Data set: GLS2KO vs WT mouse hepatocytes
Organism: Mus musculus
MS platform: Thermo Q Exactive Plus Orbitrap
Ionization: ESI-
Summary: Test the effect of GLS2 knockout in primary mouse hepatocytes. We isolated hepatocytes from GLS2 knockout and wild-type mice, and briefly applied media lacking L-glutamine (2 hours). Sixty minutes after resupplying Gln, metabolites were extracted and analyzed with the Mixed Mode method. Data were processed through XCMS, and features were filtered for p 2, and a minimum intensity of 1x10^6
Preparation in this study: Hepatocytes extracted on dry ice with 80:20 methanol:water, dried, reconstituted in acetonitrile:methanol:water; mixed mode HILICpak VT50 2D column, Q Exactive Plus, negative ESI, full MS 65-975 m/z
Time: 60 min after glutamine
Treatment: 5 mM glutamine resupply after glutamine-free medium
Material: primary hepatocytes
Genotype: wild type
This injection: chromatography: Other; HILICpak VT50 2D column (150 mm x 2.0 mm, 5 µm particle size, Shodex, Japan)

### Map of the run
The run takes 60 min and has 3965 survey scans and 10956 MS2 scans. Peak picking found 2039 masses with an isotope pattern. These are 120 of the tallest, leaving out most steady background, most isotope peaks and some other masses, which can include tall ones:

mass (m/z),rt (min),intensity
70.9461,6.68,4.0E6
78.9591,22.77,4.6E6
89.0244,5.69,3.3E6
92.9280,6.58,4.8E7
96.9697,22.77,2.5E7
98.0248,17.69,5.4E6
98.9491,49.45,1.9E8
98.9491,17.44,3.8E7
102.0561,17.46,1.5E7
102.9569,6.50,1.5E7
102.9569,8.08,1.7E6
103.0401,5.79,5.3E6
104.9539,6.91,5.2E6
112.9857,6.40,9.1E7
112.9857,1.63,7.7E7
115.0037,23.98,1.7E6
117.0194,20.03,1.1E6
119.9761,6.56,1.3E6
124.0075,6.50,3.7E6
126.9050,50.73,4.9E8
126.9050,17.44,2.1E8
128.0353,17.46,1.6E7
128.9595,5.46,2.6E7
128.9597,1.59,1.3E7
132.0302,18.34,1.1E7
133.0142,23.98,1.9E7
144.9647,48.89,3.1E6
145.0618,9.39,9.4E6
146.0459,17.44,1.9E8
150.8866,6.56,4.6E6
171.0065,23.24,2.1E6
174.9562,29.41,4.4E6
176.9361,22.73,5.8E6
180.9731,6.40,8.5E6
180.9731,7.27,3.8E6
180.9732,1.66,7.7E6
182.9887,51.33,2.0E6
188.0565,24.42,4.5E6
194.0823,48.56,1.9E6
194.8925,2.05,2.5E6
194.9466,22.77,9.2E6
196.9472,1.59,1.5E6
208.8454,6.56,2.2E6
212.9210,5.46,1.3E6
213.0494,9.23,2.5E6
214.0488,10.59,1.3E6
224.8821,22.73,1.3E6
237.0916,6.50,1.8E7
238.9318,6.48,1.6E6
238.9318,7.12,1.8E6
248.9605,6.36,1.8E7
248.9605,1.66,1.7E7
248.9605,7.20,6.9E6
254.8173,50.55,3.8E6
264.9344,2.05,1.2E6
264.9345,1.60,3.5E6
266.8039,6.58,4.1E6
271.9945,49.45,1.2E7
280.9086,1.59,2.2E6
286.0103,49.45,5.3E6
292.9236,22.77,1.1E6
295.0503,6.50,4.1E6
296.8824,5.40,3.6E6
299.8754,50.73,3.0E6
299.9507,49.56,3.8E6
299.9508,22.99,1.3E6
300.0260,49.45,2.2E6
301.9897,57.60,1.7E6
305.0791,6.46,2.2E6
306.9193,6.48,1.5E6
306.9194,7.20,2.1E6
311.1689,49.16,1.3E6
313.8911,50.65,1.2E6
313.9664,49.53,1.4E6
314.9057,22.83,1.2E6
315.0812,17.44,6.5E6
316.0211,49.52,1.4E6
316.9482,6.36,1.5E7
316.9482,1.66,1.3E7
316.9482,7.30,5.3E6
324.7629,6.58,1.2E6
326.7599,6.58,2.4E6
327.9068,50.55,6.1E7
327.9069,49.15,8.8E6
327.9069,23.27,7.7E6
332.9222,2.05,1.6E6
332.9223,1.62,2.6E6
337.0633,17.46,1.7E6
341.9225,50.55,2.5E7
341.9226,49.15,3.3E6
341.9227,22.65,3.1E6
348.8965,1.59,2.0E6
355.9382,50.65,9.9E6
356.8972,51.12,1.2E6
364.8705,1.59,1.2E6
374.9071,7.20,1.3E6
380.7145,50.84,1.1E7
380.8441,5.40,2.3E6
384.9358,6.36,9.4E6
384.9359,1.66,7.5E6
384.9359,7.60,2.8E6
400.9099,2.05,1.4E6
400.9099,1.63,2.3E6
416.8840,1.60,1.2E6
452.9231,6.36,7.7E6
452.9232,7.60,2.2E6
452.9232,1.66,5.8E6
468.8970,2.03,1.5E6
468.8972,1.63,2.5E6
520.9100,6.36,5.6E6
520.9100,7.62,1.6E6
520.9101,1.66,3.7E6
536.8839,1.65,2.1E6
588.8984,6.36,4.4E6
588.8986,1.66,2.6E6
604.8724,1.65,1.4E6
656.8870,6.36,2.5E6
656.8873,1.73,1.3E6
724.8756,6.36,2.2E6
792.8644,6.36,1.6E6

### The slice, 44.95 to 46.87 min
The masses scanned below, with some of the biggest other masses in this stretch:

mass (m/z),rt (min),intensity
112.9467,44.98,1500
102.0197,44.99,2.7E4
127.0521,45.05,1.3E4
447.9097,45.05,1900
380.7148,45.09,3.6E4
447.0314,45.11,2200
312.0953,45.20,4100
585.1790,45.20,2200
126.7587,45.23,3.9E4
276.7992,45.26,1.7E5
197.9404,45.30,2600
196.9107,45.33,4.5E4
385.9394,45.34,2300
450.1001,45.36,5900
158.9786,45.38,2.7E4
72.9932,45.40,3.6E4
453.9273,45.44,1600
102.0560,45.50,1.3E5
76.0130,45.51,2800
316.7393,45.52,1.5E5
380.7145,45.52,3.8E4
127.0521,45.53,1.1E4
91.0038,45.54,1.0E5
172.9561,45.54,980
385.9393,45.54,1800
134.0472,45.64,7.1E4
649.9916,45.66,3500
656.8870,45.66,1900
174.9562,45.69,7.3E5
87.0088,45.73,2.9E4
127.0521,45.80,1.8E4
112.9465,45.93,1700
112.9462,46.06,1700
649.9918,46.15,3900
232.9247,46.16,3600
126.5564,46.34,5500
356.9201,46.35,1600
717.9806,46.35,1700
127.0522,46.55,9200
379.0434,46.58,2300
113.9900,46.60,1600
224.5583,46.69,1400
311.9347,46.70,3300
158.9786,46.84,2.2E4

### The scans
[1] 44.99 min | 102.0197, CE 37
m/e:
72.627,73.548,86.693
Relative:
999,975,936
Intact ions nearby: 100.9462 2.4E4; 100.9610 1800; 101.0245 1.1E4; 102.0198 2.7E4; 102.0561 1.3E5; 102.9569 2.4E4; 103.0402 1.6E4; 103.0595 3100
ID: Ion formula probably C3H4NO3-. A better scan would help confirm this. Much of the strong signal is not assigned to this ion. The spectrum may be mixed.

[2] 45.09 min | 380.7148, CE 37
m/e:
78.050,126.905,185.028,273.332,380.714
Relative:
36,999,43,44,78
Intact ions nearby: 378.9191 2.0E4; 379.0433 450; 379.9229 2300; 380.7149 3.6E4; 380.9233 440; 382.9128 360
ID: Reads as inorganic or metal-containing ion. (p = 0.65)

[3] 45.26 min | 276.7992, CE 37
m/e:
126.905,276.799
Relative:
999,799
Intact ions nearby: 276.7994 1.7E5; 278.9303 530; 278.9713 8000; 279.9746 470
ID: Reads as inorganic or metal-containing ion. (p = 0.65)

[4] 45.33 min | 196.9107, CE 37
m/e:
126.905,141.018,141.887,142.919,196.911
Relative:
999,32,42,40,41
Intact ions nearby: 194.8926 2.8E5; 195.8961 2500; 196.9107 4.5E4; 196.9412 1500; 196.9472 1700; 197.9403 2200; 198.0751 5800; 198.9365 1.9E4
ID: Reads as inorganic or metal-containing ion. (p = 0.65)

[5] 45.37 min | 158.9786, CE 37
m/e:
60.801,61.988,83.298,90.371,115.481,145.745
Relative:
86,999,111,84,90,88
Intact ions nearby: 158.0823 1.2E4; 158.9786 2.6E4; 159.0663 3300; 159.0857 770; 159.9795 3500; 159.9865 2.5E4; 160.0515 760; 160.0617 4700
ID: Probably not a sample metabolite as such: magnesium adduct ion, MgC3H3O6-. A better scan would help confirm this. (p = 0.84)

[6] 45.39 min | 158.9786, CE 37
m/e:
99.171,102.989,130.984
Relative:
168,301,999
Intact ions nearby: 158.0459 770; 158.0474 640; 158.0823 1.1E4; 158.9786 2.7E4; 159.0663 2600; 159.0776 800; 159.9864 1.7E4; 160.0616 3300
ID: Probably not a sample metabolite as such: magnesium adduct ion, MgC3H3O6-. (p = 0.86)

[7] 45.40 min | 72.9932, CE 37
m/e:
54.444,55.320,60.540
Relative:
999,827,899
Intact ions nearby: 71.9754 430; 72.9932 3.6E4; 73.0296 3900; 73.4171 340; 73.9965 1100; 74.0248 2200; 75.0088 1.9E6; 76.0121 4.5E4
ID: Composition C2HO3-; not identified further. A better scan would help confirm this. Much of the strong signal is not assigned to this ion.

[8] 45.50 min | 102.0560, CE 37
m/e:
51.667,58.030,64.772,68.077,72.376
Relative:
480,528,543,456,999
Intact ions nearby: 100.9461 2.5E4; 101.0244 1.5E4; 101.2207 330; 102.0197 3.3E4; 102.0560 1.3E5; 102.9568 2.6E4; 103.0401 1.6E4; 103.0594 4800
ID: Composition C4H8NO2-; not identified further. A better scan would help confirm this. Much of the strong signal is not assigned to this ion.

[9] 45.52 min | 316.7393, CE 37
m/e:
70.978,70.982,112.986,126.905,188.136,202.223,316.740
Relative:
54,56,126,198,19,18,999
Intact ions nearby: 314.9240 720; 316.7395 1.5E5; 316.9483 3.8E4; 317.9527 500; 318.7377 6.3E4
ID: Reads as inorganic or metal-containing ion. (p = 0.80)

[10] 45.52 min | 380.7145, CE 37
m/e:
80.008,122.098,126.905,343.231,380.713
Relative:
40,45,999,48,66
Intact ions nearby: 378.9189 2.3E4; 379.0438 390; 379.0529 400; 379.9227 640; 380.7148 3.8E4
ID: Reads as inorganic or metal-containing ion. (p = 0.65)

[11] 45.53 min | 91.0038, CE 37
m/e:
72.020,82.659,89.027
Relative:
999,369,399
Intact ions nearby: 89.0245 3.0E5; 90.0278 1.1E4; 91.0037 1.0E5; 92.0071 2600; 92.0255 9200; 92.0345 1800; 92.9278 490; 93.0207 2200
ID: Composition C2H3O4-; not identified further. Another ion of the same compound would help confirm this. Much of the strong signal is not assigned to this ion.

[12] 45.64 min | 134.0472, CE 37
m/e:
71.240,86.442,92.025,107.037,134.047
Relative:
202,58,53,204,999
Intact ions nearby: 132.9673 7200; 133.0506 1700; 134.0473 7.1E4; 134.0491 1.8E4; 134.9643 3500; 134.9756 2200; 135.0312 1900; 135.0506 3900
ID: Adenine, Nc1nc[nH]c2ncnc1-2; C5H5N5, [M-H]-. No standard was run.

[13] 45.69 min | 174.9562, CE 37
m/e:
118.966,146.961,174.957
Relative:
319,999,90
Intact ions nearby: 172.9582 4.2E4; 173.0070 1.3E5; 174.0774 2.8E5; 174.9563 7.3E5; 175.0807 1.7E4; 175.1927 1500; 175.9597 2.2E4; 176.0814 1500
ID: Reads as inorganic or metal-containing ion. (p = 0.80)

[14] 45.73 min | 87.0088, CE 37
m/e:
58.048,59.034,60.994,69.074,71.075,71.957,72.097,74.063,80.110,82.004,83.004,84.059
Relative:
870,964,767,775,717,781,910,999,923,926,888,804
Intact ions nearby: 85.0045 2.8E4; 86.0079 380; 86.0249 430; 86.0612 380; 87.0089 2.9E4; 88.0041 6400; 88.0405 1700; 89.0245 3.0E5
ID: Ion formula probably C3H3O3-. Much of the strong signal is not assigned to this ion.

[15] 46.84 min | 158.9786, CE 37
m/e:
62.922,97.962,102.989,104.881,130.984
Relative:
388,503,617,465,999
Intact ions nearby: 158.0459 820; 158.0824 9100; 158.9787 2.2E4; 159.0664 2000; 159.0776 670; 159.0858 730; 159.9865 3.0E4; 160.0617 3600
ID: Reads as inorganic or metal-containing ion. (p = 0.65)

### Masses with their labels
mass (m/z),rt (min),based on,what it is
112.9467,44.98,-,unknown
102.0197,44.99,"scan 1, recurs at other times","tentatively C3H4NO3- (the spectrum may be mixed) (perhaps background, or a peak's tail)"
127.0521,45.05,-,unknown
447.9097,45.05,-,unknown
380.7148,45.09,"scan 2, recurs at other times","probably an inorganic or metal-containing ion (perhaps background, or a peak's tail)"
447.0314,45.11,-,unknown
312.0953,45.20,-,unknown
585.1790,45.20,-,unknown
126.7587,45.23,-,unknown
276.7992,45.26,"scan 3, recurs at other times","probably an inorganic or metal-containing ion (perhaps background, or a peak's tail)"
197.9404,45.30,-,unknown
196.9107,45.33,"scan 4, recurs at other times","probably an inorganic or metal-containing ion (perhaps background, or a peak's tail)"
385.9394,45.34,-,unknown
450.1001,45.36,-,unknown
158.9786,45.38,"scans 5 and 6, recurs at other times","probably a magnesium adduct ion (perhaps background, or a peak's tail)"
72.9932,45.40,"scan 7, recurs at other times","probably C2HO3- (the spectrum may be mixed) (perhaps background, or a peak's tail)"
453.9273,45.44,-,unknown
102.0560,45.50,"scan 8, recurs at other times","probably C4H8NO2- (the spectrum may be mixed) (perhaps background, or a peak's tail)"
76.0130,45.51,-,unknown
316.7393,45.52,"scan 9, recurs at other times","probably an inorganic or metal-containing ion (perhaps background, or a peak's tail)"
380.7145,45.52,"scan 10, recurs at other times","probably an inorganic or metal-containing ion (perhaps background, or a peak's tail)"
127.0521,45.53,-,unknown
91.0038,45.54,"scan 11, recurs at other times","probably C2H3O4- (the spectrum may be mixed) (perhaps background, or a peak's tail)"
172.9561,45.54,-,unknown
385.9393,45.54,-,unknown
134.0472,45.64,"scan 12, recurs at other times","likely Adenine, C5H5N5 [M-H]- (perhaps background, or a peak's tail)"
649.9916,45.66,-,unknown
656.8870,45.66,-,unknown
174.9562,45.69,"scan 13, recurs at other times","probably an inorganic or metal-containing ion (perhaps background, or a peak's tail)"
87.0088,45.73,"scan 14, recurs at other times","tentatively C3H3O3- (the spectrum may be mixed) (perhaps background, or a peak's tail)"
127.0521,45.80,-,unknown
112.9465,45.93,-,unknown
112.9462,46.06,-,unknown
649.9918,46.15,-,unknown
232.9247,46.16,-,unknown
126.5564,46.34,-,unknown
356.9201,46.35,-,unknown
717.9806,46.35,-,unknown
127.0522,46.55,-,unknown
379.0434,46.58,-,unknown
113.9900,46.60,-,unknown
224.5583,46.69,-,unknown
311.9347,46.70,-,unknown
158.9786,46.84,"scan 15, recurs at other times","probably an inorganic or metal-containing ion (perhaps background, or a peak's tail)"